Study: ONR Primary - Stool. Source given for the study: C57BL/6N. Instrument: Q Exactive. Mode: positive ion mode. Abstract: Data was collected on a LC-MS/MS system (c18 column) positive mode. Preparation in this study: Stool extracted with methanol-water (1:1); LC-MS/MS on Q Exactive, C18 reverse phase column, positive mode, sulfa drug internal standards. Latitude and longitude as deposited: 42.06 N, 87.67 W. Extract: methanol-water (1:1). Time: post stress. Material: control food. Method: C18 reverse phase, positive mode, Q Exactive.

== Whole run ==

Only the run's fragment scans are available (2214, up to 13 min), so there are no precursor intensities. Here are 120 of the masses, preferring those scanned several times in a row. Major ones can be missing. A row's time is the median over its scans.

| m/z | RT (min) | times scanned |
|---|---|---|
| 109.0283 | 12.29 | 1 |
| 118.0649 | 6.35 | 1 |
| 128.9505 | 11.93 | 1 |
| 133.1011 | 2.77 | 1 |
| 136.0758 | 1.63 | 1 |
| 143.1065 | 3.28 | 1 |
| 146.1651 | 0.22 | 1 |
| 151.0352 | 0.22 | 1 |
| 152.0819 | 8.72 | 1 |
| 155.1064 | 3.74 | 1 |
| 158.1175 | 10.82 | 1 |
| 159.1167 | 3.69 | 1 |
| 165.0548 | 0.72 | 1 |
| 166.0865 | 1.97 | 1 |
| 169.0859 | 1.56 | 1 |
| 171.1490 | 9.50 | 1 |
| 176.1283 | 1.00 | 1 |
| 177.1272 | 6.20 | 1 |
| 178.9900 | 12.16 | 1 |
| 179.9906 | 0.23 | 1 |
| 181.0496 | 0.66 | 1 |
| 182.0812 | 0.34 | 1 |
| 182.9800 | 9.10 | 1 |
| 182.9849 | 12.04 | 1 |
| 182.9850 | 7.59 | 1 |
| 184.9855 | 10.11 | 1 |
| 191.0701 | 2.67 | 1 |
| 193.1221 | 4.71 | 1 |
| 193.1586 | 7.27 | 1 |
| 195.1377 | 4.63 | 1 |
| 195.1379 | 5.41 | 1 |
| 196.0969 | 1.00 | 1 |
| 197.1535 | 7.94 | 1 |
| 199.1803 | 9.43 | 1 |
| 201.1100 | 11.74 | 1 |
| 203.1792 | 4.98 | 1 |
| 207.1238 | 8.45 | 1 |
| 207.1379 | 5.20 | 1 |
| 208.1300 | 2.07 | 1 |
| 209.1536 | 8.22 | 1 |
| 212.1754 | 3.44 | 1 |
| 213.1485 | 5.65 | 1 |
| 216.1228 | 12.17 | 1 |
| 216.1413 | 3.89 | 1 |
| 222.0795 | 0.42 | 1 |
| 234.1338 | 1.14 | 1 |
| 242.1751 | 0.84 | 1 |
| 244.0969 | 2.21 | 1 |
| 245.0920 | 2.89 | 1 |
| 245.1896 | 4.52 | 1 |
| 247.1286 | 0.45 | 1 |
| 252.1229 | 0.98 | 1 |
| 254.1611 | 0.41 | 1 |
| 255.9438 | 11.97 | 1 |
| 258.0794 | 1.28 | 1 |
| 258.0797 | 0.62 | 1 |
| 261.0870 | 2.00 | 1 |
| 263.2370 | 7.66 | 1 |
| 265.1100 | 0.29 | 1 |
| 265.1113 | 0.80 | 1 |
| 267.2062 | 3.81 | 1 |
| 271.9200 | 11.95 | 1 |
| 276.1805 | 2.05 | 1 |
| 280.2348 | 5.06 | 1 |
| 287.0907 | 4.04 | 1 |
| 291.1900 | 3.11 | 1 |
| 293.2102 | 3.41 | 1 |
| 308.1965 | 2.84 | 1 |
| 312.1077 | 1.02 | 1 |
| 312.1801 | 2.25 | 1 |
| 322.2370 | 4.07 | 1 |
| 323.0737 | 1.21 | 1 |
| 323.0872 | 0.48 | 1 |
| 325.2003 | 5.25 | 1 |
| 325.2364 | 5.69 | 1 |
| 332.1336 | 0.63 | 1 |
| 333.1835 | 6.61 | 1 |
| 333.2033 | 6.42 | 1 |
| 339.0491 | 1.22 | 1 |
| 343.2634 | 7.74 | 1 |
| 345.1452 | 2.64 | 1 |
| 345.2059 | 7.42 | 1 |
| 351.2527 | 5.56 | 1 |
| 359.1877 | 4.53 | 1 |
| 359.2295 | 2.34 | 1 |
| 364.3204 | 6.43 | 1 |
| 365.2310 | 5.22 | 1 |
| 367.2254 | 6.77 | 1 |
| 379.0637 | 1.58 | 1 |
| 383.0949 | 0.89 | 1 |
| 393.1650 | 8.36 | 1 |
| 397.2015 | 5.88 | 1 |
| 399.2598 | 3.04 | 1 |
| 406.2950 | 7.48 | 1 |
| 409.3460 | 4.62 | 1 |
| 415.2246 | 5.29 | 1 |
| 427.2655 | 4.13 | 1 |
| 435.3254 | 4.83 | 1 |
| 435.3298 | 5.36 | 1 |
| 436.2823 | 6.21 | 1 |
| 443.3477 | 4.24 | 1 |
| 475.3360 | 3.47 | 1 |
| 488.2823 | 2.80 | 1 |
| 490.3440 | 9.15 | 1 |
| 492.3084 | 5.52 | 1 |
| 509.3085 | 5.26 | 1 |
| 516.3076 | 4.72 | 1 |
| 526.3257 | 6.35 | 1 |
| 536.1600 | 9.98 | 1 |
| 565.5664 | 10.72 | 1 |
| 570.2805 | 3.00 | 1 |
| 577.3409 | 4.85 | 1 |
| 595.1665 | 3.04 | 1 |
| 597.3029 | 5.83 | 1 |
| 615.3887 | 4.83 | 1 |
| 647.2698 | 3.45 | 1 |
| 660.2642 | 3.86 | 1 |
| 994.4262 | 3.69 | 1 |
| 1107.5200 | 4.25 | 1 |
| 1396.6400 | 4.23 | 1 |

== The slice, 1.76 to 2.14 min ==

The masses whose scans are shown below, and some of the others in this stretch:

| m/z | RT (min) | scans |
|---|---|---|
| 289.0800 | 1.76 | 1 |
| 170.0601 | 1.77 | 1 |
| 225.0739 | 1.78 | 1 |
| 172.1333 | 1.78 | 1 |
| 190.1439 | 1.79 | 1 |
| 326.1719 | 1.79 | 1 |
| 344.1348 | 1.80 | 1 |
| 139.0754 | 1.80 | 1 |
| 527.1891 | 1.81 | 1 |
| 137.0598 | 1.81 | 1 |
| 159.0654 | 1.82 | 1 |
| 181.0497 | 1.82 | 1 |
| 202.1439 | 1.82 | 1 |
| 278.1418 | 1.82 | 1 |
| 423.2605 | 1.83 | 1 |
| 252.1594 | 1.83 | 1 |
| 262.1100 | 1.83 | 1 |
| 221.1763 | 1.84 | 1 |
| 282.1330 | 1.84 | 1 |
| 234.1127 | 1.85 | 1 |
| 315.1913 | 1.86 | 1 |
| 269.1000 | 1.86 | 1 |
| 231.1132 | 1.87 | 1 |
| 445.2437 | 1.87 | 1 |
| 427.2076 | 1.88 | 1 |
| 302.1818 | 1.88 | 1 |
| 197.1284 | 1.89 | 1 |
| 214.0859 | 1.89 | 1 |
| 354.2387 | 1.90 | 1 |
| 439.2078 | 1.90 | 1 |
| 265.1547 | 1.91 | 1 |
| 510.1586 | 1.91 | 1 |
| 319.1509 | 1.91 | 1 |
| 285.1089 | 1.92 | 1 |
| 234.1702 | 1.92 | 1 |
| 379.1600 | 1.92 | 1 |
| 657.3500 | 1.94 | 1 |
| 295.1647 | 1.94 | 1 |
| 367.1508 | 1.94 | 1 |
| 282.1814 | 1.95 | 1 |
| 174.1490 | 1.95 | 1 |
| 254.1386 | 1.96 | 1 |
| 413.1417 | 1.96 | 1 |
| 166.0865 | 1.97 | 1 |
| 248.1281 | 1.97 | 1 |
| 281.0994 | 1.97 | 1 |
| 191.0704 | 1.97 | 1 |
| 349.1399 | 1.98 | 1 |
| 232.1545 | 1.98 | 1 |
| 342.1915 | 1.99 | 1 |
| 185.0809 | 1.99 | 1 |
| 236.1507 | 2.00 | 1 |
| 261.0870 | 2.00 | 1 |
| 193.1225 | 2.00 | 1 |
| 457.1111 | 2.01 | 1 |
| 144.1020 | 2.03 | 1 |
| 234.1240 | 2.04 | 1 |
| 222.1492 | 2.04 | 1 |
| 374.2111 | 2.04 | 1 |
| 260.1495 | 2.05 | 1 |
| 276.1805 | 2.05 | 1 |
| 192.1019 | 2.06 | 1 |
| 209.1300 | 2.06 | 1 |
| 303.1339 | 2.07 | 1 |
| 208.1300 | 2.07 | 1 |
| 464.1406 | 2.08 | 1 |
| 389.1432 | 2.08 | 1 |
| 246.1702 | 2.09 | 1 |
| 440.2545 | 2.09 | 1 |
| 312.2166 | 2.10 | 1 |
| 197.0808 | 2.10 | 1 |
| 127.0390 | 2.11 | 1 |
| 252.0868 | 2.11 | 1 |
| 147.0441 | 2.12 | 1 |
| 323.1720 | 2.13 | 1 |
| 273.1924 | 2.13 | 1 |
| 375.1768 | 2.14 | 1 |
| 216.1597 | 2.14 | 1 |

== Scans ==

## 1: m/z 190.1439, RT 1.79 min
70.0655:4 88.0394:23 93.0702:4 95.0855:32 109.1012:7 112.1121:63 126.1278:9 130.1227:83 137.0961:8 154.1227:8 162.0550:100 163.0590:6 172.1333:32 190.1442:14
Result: Likely formula C9H19NO3 ([M+H]+, ion C9H20NO3+). Estimated probability 0.99. Class: Carboxylic acids and derivatives.
Ranked candidates for C9H19NO3 [M+H]+: CCCCCC(O)C(N)CC(=O)O (in silico) 0.12 | CCCCC(O)CC(N)CC(=O)O (in silico) 0.05 | other 0.83
Fragment ions: m/z 70.0655 C4H8N+ | m/z 88.0394 C3H6NO2+ | m/z 93.0702 C7H9+ | m/z 95.0855 C7H11+ | m/z 109.1012 C8H13+ | m/z 112.1121 C7H14N+ | m/z 126.1278 C8H16N+ | m/z 130.1227 C7H16NO+ | m/z 137.0961 C9H13O+ | m/z 154.1227 C9H16NO+ | m/z 172.1333 C9H18NO2+ | m/z 190.1442 C9H20NO3+ (precursor)

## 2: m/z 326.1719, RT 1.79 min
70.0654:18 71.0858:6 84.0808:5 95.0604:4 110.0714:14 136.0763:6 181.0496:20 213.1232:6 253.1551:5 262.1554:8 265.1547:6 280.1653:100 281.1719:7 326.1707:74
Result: Ion formula probably C15H24N3O5+. Estimated probability 0.73.
Fragment ions: m/z 70.0654 C4H8N+ | m/z 71.0858 C5H11+ | m/z 84.0808 C5H10N+ | m/z 95.0604 C5H7N2+ | m/z 110.0714 C5H8N3+ | m/z 136.0763 C8H10NO+ | m/z 181.0496 C9H9O4+ | m/z 213.1232 C10H17N2O3+ | m/z 253.1551 C13H21N2O3+ | m/z 262.1554 C14H20N3O2+ | m/z 265.1547 C14H21N2O3+ | m/z 280.1653 C14H22N3O3+ | m/z 326.1707 C15H24N3O5+ (precursor)

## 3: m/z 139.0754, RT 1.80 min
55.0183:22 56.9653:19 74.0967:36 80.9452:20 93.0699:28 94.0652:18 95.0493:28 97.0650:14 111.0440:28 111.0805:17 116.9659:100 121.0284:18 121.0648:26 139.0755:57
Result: Ion formula C8H11O2+; adduct and structure open.

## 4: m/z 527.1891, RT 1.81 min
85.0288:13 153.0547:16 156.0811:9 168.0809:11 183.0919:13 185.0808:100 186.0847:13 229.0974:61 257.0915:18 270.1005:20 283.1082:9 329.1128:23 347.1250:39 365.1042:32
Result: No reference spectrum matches. Formula: undetermined. Mass differences fit C6H12O6 to 347.1250. Small ions: 156.0811 C11H10N+, 153.0547 C8H9O3+, 85.0288 C4H5O2+.

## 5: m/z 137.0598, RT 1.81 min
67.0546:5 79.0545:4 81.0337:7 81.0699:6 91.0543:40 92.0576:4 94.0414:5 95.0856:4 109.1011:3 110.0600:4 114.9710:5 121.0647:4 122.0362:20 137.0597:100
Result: Ion formula C8H9O2+; adduct and structure open. Possibly formed in the source. Estimated probability 1.00.
Fragment ions: m/z 67.0546 C5H7+ | m/z 79.0545 C6H7+ | m/z 81.0337 C5H5O+ | m/z 81.0699 C6H9+ | m/z 91.0543 C7H7+ | m/z 94.0414 C6H6O+• | m/z 122.0362 C7H6O2+• | m/z 137.0597 C8H9O2+ (precursor)

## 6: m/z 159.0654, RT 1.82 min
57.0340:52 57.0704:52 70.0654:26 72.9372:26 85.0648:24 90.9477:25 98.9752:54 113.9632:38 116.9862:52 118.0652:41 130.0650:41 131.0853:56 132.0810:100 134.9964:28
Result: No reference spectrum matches. Formula: undetermined. Mass differences fit C2H2O3 to 85.0648. Small ions: 85.0648 C5H9O+, 57.0704 C4H9+, 57.0340 C3H5O+.

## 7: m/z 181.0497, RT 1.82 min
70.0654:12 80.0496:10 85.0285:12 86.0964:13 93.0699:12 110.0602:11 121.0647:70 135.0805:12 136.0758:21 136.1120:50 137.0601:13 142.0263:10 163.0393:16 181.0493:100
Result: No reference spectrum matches. Formula: undetermined. Mass differences fit H2O to 163.0393, CO2 to 137.0601. Small ions: 137.0601 C8H9O2+, 121.0647 C8H9O+, 93.0699 C7H9+, 85.0285 C4H5O2+.

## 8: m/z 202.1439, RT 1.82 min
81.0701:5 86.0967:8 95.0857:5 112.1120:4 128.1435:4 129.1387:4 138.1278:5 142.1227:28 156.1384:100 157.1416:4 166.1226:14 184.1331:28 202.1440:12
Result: Ion formula C10H20NO3+; adduct and structure open. Estimated probability 1.00. Class: Carboxylic acids and derivatives.
Fragment ions: m/z 81.0701 C6H9+ | m/z 86.0967 C5H12N+ | m/z 95.0857 C7H11+ | m/z 112.1120 C7H14N+ | m/z 138.1278 C9H16N+ | m/z 142.1227 C8H16NO+ | m/z 156.1384 C9H18NO+ | m/z 166.1226 C10H16NO+ | m/z 184.1331 C10H18NO2+ | m/z 202.1440 C10H20NO3+ (precursor)

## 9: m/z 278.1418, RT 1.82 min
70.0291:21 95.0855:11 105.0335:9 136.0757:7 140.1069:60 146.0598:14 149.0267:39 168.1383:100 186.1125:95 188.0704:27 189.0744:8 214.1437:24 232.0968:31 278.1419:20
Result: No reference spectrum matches. Ranked ion formulas (unconfirmed): C12H24NO4S+, score 0.47. Small ions: 168.1383 C10H18NO+, 140.1069 C8H14NO+, 95.0855 C7H11+, 70.0291 C3H4NO+.

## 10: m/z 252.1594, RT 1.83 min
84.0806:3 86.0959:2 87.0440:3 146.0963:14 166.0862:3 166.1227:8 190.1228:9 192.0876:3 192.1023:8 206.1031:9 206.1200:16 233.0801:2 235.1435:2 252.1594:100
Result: Likely formula C14H21NO3 ([M+H]+, ion C14H22NO3+). Estimated probability 0.75.
Fragment ions: m/z 84.0806 C5H10N+ | m/z 86.0959 C5H12N+ | m/z 87.0440 C4H7O2+ | m/z 146.0963 C10H12N+ | m/z 166.0862 C9H12NO2+ | m/z 166.1227 C10H16NO+ | m/z 190.1228 C12H16NO+ | m/z 192.1023 C11H14NO2+ | m/z 252.1594 C14H22NO3+ (precursor)

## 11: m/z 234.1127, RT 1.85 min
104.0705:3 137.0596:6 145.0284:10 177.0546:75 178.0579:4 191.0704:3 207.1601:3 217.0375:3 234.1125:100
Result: Ion formula C13H16NO3+; adduct and structure open. Estimated probability 0.95.
Fragment ions: m/z 104.0705 C4H10NO2+ | m/z 137.0596 C8H9O2+ | m/z 145.0284 C9H5O2+ | m/z 177.0546 C10H9O3+ | m/z 191.0704 C11H11O3+ | m/z 234.1125 C13H16NO3+ (precursor)

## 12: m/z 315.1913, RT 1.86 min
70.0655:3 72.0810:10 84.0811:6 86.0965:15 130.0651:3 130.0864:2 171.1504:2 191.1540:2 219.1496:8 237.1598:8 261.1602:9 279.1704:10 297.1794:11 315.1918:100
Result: Ion formula C15H27N2O5+; adduct and structure open. Estimated probability 0.97.
Fragment ions: m/z 70.0655 C4H8N+ | m/z 72.0810 C4H10N+ | m/z 84.0811 C5H10N+ | m/z 86.0965 C5H12N+ | m/z 130.0651 C9H8N+ | m/z 130.0864 C6H12NO2+ | m/z 191.1540 C12H19N2+ | m/z 219.1496 C13H19N2O+ | m/z 237.1598 C13H21N2O2+ | m/z 261.1602 C15H21N2O2+ | m/z 279.1704 C15H23N2O3+ | m/z 315.1918 C15H27N2O5+ (precursor)

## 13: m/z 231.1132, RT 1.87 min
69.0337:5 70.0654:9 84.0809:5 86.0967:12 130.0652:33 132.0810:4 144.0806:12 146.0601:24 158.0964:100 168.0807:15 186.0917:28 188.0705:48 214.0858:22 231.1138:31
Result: Formula C13H14N2O2, ion [M+H]+. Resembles Tetrahydroharman-3-carboxylic acid (CC1NC(C(=O)O)Cc2c1[nH]c1ccccc21) but not peak for peak; possibly an isomer. (Alkaloids and derivatives / Harmala alkaloids).
Fragment ions: m/z 130.0652 C9H8N+ | m/z 132.0810 C9H10N+ | m/z 144.0806 C10H10N+ | m/z 146.0601 C9H8NO+ | m/z 158.0964 C11H12N+ | m/z 168.0807 C12H10N+ | m/z 188.0705 C11H10NO2+ | m/z 214.0858 C13H12NO2+ | m/z 231.1138 C13H15N2O2+ (precursor)

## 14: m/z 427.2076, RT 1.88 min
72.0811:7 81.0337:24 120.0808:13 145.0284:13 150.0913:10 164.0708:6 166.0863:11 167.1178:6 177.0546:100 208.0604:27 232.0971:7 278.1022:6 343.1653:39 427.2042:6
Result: Likely formula C20H30N2O8 ([M+H]+, ion C20H31N2O8+). Estimated probability 0.90.
Ranked candidates for C20H30N2O8 [M+H]+: COc1cc(C=CC(=O)NCCCCNCC(=O)C(O)C(O)C(O)CO)ccc1O (in silico) 0.18 | other 0.82
Fragment ions: m/z 72.0811 C4H10N+ | m/z 81.0337 C5H5O+ | m/z 120.0808 C8H10N+ | m/z 145.0284 C9H5O2+ | m/z 150.0913 C9H12NO+ | m/z 164.0708 C9H10NO2+ | m/z 166.0863 C9H12NO2+ | m/z 167.1178 C9H15N2O+ | m/z 177.0546 C10H9O3+ | m/z 208.0604 C10H10NO4+ | m/z 232.0971 C13H14NO3+ | m/z 278.1022 C14H16NO5+ | m/z 343.1653 C19H23N2O4+ | m/z 427.2042 C20H31N2O8+ (precursor)

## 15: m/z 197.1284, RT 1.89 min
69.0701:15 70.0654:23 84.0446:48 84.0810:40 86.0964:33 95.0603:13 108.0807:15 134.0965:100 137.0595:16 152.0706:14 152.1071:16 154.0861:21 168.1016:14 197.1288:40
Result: Ion formula C10H17N2O2+; adduct and structure open. Estimated probability 0.96.
Fragment ions: m/z 69.0701 C5H9+ | m/z 70.0654 C4H8N+ | m/z 84.0446 C4H6NO+ | m/z 84.0810 C5H10N+ | m/z 86.0964 C5H12N+ | m/z 95.0603 C5H7N2+ | m/z 108.0807 C7H10N+ | m/z 134.0965 C9H12N+ | m/z 137.0595 C8H9O2+ | m/z 152.0706 C8H10NO2+ | m/z 152.1071 C9H14NO+ | m/z 154.0861 C8H12NO2+ | m/z 168.1016 C9H14NO2+ | m/z 197.1288 C10H17N2O2+ (precursor)

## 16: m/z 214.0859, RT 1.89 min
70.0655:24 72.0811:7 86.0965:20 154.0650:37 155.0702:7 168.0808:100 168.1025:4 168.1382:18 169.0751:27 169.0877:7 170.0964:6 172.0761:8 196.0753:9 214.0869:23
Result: Comes out with scan 13, and the two masses fit one molecule, C13H14N2O2, as [M+H]+ there and [M+H-NH3]+ here. So this ion is probably C13H12NO2+.
Fragment ions: m/z 154.0650 C11H8N+ | m/z 168.0808 C12H10N+ | m/z 170.0964 C12H12N+ | m/z 172.0761 C11H10NO+ | m/z 196.0753 C13H10NO+ | m/z 214.0869 C13H12NO2+ (precursor)

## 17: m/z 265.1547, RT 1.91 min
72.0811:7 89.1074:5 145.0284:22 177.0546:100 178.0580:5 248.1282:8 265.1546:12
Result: Neutral formula C14H20N2O3 ([M+H]+); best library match Feruloylputrescine, SMILES COc1cc(C=CC(=O)NCCCCN)ccc1O. (Phenylpropanoids and polyketides / Cinnamic acids and derivatives).
Fragment ions: m/z 72.0811 C4H10N+ from *CCCCN | m/z 89.1074 C4H13N2+ from *NCCCCN | m/z 145.0284 C9H5O2+ | m/z 177.0546 C10H9O3+ feruloyl acylium | m/z 248.1282 C14H18NO3+ | m/z 265.1546 C14H21N2O3+ (precursor)

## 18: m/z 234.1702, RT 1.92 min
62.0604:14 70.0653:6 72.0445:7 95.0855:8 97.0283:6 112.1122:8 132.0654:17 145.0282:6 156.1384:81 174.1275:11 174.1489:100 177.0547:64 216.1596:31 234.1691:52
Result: Likely formula C11H23NO4 ([M+H]+, ion C11H24NO4+). Estimated probability 0.94.
Ranked candidates for C11H23NO4 [M+H]+: CCCCCC(O)C(CC(=O)O)NCCO (in silico) 0.10 | other 0.90
Fragment ions: m/z 62.0604 C2H8NO+ | m/z 70.0653 C4H8N+ | m/z 72.0445 C3H6NO+ | m/z 95.0855 C7H11+ | m/z 97.0283 C5H5O2+ | m/z 112.1122 C7H14N+ | m/z 132.0654 C5H10NO3+ | m/z 156.1384 C9H18NO+ | m/z 174.1489 C9H20NO2+ | m/z 216.1596 C11H22NO3+ | m/z 234.1691 C11H24NO4+ (precursor)

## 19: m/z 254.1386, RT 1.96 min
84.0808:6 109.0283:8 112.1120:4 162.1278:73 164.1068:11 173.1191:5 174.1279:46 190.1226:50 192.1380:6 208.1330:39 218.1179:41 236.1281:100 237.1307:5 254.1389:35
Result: Likely formula C13H19NO4 ([M+H]+, ion C13H20NO4+). Estimated probability 0.98.
Fragment ions: m/z 84.0808 C5H10N+ | m/z 109.0283 C6H5O2+ | m/z 112.1120 C7H14N+ | m/z 162.1278 C11H16N+ | m/z 164.1068 C10H14NO+ | m/z 174.1279 C12H16N+ | m/z 190.1226 C12H16NO+ | m/z 192.1380 C12H18NO+ | m/z 208.1330 C12H18NO2+ | m/z 218.1179 C13H16NO2+ | m/z 236.1281 C13H18NO3+ | m/z 254.1389 C13H20NO4+ (precursor)

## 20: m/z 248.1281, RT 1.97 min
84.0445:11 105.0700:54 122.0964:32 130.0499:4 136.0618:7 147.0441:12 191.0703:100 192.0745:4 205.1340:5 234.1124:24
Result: Appears at about the same time as scan 17, and together they fit one molecule, C14H20N2O3, as [M+H]+ there and [M+H-NH3]+ here. The ion is then C14H18NO3+.
Fragment ions: m/z 84.0445 C4H6NO+ | m/z 105.0700 C8H9+ | m/z 122.0964 C8H12N+ | m/z 147.0441 C9H7O2+ | m/z 191.0703 C11H11O3+ | m/z 234.1124 C13H16NO3+

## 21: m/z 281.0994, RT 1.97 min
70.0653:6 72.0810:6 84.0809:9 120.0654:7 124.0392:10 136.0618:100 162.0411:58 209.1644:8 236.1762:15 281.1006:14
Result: Likely formula C10H12N6O4 ([M+H]+, ion C10H13N6O4+). Estimated probability 0.95.
Ranked candidates for C10H12N6O4 [M+H]+: 3-hydroxy-2-(7H-purin-6-ylcarbamoylamino)butanoic acid, CC(O)C(NC(=O)Nc1ncnc2nc[nH]c12)C(=O)O 0.44 | other 0.56
Fragment ions: m/z 70.0653 C4H8N+ | m/z 72.0810 C4H10N+ | m/z 84.0809 C5H10N+ | m/z 120.0654 C4H10NO3+ | m/z 124.0392 C6H6NO2+ | m/z 136.0618 C5H6N5+ | m/z 162.0411 C6H4N5O+ | m/z 281.1006 C10H13N6O4+ (precursor)

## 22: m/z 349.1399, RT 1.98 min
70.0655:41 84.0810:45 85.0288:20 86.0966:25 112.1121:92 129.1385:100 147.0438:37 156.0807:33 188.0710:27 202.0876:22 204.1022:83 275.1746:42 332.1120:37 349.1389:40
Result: Ion formula probably C17H21N2O6+. Another ion of the same compound would help confirm this. Estimated probability 0.61.
Fragment ions: m/z 70.0655 C4H8N+ | m/z 84.0810 C5H10N+ | m/z 85.0288 C4H5O2+ | m/z 86.0966 C5H12N+ | m/z 112.1121 C7H14N+ | m/z 147.0438 C9H7O2+ | m/z 156.0807 C11H10N+ | m/z 188.0710 C11H10NO2+ | m/z 204.1022 C12H14NO2+ | m/z 332.1120 C17H18NO6+ | m/z 349.1389 C17H21N2O6+ (precursor)

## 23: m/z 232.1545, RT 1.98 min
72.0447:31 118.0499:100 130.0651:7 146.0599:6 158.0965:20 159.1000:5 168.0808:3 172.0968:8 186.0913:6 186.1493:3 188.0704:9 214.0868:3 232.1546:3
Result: Ion formula probably C11H22NO4+. Estimated probability 0.63.
Fragment ions: m/z 72.0447 C3H6NO+ | m/z 118.0499 C4H8NO3+ | m/z 130.0651 C9H8N+ | m/z 172.0968 C8H14NO3+ | m/z 232.1546 C11H22NO4+ (precursor)

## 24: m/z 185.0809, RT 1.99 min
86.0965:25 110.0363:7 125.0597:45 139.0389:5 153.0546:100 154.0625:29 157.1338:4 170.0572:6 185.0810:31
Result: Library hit: 3,4,5-Trimethoxyphenol; C9H12O4; [M+H]+; COc1cc(O)cc(OC)c1OC. (Benzenoids > Phenols).
Fragment ions: m/z 125.0597 C7H9O2+ | m/z 139.0389 C7H7O3+ | m/z 153.0546 C8H9O3+ | m/z 154.0625 C8H10O3+• | m/z 185.0810 C9H13O4+ (precursor)

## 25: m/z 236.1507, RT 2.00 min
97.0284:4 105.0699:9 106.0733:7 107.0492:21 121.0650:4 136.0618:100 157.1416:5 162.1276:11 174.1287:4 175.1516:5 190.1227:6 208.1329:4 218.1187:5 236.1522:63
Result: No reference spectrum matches. Ranked ion formulas (unconfirmed): C11H18N5O+, score 0.28. Small ions: 162.1276 C11H16N+, 136.0618 C5H6N5+. Possible markers: 136.0618 (protonated adenine).

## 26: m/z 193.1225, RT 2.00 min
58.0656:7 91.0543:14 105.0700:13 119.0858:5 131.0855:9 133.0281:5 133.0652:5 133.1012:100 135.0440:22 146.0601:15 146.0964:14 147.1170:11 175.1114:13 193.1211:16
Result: Ion formula C12H17O2+; adduct and structure open. Estimated probability 1.00.
Ranked candidates for C12H16O2 [M+H]+: CC(=O)OC1CC2CC1C1CC=CC21 0.21 | C=C(C)C1C=CC2(C)OC(=O)CC2C1 0.06 | other 0.73
Fragment ions: m/z 91.0543 C7H7+ | m/z 105.0700 C8H9+ | m/z 119.0858 C9H11+ | m/z 131.0855 C10H11+ | m/z 133.0652 C9H9O+ | m/z 133.1012 C10H13+ | m/z 135.0440 C8H7O2+ | m/z 147.1170 C11H15+ | m/z 175.1114 C12H15O+ | m/z 193.1211 C12H17O2+ (precursor)

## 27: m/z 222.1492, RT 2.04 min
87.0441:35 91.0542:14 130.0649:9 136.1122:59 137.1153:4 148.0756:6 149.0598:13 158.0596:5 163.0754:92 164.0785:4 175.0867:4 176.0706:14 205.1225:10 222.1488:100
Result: Ion formula C13H20NO2+; adduct and structure open. Estimated probability 0.94.
Fragment ions: m/z 87.0441 C4H7O2+ | m/z 91.0542 C7H7+ | m/z 136.1122 C9H14N+ | m/z 148.0756 C9H10NO+ | m/z 149.0598 C9H9O2+ | m/z 163.0754 C10H11O2+ | m/z 205.1225 C13H17O2+ | m/z 222.1488 C13H20NO2+ (precursor)

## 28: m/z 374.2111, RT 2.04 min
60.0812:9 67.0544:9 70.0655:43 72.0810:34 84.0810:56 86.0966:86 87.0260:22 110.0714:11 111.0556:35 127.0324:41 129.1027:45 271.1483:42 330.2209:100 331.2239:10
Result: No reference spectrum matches. Ranked ion formulas (unconfirmed): C17H32N3O4S+, score 0.11. Mass differences fit CO2 to 330.2209. Small ions: 129.1027 C6H13N2O+, 111.0556 C5H7N2O+, 110.0714 C5H8N3+, 86.0966 C5H12N+, 84.0810 C5H10N+, 72.0810 C4H10N+, 70.0655 C4H8N+, 67.0544 C5H7+, 60.0812 C3H10N+. Possible markers: 86.0966 (leucine or isoleucine immonium), 84.0810 (lysine or pipecolate immonium), 70.0655 (proline immonium).

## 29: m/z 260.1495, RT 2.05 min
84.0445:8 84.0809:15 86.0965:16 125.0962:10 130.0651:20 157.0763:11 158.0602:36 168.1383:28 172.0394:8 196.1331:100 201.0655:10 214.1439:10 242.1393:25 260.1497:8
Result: Likely formula C12H21NO5 ([M+H]+, ion C12H22NO5+). Estimated probability 0.99. Class: Carboxylic acids and derivatives.
Fragment ions: m/z 84.0445 C4H6NO+ | m/z 84.0809 C5H10N+ | m/z 86.0965 C5H12N+ | m/z 125.0962 C8H13O+ | m/z 130.0651 C9H8N+ | m/z 158.0602 C10H8NO+ | m/z 168.1383 C10H18NO+ | m/z 196.1331 C11H18NO2+ | m/z 214.1439 C11H20NO3+ | m/z 242.1393 C12H20NO4+ | m/z 260.1497 C12H22NO5+ (precursor)

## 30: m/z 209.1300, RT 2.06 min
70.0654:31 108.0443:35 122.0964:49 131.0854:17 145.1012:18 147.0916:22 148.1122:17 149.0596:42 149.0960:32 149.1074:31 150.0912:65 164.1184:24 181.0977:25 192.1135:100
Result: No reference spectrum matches. Formula: undetermined. Mass differences fit C2H4 to 181.0977. Small ions: 150.0912 C9H12NO+, 149.1074 C9H13N2+, 149.0960 C10H13O+, 148.1122 C10H14N+, 147.0916 C9H11N2+, 145.1012 C11H13+, 131.0854 C10H11+, 122.0964 C8H12N+, 108.0443 C6H6NO+, 70.0654 C4H8N+. Possible markers: 70.0654 (proline immonium).

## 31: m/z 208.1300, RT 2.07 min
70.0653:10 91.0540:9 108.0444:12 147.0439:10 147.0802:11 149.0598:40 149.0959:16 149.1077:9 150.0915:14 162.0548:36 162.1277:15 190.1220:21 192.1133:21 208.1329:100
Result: Ion formula C12H18NO2+; adduct and structure open. Estimated probability 0.92.
Fragment ions: m/z 70.0653 C4H8N+ | m/z 91.0540 C7H7+ | m/z 108.0444 C6H6NO+ | m/z 147.0802 C10H11O+ | m/z 149.0598 C9H9O2+ | m/z 149.0959 C10H13O+ | m/z 150.0915 C9H12NO+ | m/z 162.1277 C11H16N+ | m/z 190.1220 C12H16NO+ | m/z 208.1329 C12H18NO2+ (precursor)

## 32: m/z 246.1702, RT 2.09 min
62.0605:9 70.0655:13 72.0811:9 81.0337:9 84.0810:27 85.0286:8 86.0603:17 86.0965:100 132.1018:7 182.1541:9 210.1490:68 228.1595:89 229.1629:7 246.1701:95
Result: Ion formula C12H24NO4+; adduct and structure open. Estimated probability 1.00.
Fragment ions: m/z 62.0605 C2H8NO+ | m/z 70.0655 C4H8N+ | m/z 72.0811 C4H10N+ | m/z 81.0337 C5H5O+ | m/z 84.0810 C5H10N+ | m/z 85.0286 C4H5O2+ | m/z 86.0603 C4H8NO+ | m/z 86.0965 C5H12N+ | m/z 132.1018 C6H14NO2+ | m/z 182.1541 C11H20NO+ | m/z 210.1490 C12H20NO2+ | m/z 228.1595 C12H22NO3+ | m/z 246.1701 C12H24NO4+ (precursor)

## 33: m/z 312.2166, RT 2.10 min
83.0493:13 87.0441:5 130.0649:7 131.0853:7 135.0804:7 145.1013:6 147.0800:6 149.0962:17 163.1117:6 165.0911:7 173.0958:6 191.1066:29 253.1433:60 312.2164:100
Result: Likely formula C17H30NO4 ([M]+, ion C17H30NO4+). Estimated probability 0.95.
Ranked candidates for C17H30NO4 [M]+: C[N+](C)(C)CCOC(=O)CC1CCC(=O)C1CC=CCCO (in silico) 0.11 | other 0.89
Fragment ions: m/z 83.0493 C5H7O+ | m/z 87.0441 C4H7O2+ | m/z 130.0649 C9H8N+ | m/z 131.0853 C10H11+ | m/z 135.0804 C9H11O+ | m/z 145.1013 C11H13+ | m/z 147.0800 C10H11O+ | m/z 149.0962 C10H13O+ | m/z 163.1117 C11H15O+ | m/z 165.0911 C10H13O2+ | m/z 253.1433 C14H21O4+ | m/z 312.2164 C17H30NO4+ (precursor)

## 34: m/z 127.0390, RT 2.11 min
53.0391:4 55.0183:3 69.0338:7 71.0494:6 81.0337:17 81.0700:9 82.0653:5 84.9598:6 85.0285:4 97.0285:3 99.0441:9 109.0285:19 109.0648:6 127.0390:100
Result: Ion formula C6H7O3+; adduct and structure open. Estimated probability 1.00.
Fragment ions: m/z 53.0391 C4H5+ | m/z 55.0183 C3H3O+ | m/z 69.0338 C4H5O+ | m/z 71.0494 C4H7O+ | m/z 81.0337 C5H5O+ | m/z 85.0285 C4H5O2+ | m/z 97.0285 C5H5O2+ | m/z 99.0441 C5H7O2+ | m/z 109.0285 C6H5O2+ | m/z 127.0390 C6H7O3+ (precursor)

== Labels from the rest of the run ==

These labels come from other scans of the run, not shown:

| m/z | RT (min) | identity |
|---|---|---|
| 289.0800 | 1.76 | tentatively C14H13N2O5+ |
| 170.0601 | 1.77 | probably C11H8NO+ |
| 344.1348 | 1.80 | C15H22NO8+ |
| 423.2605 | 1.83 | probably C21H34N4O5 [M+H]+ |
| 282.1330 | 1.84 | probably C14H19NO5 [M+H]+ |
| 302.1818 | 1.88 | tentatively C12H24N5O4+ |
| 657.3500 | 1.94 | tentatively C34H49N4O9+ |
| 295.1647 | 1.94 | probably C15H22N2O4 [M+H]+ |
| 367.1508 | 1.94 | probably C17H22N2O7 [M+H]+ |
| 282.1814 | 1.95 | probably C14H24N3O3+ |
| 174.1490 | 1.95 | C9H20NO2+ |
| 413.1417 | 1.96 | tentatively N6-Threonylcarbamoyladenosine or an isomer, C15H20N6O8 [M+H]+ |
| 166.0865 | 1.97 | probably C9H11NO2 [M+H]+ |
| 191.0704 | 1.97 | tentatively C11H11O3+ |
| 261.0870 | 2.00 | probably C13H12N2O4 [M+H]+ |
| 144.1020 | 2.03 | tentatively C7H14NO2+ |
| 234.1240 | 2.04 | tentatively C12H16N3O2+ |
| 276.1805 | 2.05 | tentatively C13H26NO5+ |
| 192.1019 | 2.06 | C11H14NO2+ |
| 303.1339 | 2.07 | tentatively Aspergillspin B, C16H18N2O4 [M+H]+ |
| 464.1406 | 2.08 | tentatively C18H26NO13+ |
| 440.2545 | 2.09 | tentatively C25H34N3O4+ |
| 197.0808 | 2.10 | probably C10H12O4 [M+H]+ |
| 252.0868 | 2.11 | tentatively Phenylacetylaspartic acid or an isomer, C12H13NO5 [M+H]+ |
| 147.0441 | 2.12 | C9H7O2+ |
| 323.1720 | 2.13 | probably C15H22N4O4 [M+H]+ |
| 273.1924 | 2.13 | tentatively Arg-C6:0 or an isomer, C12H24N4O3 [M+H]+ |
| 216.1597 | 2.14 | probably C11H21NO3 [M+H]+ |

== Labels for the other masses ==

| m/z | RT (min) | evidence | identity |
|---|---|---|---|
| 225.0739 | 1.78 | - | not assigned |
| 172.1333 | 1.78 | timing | probably [M+H-H2O]+ of the molecule that gives 190.1439 (C9H19NO3) |
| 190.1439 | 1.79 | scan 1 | probably C9H19NO3 [M+H]+ |
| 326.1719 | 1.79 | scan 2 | tentatively C15H24N3O5+ |
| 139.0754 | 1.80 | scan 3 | probably C8H11O2+ |
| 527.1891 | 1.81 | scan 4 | not assigned |
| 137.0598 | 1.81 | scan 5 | C8H9O2+ |
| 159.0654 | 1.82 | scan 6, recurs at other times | not assigned (perhaps background, or a peak's tail) |
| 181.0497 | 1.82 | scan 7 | not assigned |
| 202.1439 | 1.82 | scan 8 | C10H20NO3+ |
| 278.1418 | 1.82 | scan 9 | not assigned |
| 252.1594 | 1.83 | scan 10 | probably C14H21NO3 [M+H]+ |
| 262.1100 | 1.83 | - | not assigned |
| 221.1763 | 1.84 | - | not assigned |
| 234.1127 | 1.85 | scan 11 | C13H16NO3+ |
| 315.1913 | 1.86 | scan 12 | C15H27N2O5+ |
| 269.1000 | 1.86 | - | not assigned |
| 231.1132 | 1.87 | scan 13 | tentatively Tetrahydroharman-3-carboxylic acid or an isomer, C13H14N2O2 [M+H]+ |
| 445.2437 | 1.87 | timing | probably [M+Na]+ of the molecule that gives 423.2605 (C21H34N4O5) |
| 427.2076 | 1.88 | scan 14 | probably C20H30N2O8 [M+H]+ |
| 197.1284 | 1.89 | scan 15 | C10H17N2O2+ |
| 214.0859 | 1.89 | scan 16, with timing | probably [M+H-NH3]+ of the molecule that gives 231.1132 (tentatively Tetrahydroharman-3-carboxylic acid or an isomer) |
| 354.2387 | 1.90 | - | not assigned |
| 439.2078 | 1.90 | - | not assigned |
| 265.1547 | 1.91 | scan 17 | putatively Feruloylputrescine, C14H20N2O3 [M+H]+ |
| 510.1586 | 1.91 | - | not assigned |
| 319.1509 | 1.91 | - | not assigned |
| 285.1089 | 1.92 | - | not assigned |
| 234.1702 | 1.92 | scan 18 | probably C11H23NO4 [M+H]+ |
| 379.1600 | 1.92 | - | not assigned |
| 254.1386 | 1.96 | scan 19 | probably C13H19NO4 [M+H]+ |
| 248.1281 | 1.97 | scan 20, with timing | probably [M+H-NH3]+ of the molecule that gives 265.1547 (putatively Feruloylputrescine) |
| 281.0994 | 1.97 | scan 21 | probably C10H12N6O4 [M+H]+ |
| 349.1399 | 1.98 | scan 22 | tentatively C17H21N2O6+ |
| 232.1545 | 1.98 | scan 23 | tentatively C11H22NO4+ |
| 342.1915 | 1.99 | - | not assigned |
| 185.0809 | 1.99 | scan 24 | putatively 3,4,5-Trimethoxyphenol, C9H12O4 [M+H]+ |
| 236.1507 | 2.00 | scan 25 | not assigned |
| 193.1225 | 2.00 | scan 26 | C12H17O2+ |
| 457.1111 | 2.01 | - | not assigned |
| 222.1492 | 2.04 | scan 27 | C13H20NO2+ |
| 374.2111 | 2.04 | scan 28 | not assigned |
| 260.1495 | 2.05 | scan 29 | probably C12H21NO5 [M+H]+ |
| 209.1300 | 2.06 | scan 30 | not assigned |
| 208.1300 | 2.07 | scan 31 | C12H18NO2+ |
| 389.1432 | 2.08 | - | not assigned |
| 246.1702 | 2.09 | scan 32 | C12H24NO4+ |
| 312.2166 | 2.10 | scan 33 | probably C17H30NO4 [M]+ |
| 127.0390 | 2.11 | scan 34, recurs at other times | C6H7O3+ (perhaps background, or a peak's tail) |
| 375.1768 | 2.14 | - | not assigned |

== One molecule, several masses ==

- At 1.79 min, 2 masses probably come from one molecule, C9H19NO3: 190.1439 [M+H]+ and 172.1333 [M+H-H2O]+.
- At 1.83 min, 2 masses probably come from one molecule, C21H34N4O5: 423.2605 [M+H]+ and 445.2437 [M+Na]+.
- At 1.87 min, 2 masses probably come from one molecule, tentatively Tetrahydroharman-3-carboxylic acid or an isomer (C13H14N2O2): 231.1132 [M+H]+ and 214.0859 [M+H-NH3]+.
- At 1.91 min, 2 masses probably come from one molecule, putatively Feruloylputrescine (C14H20N2O3): 265.1547 [M+H]+ and 248.1281 [M+H-NH3]+.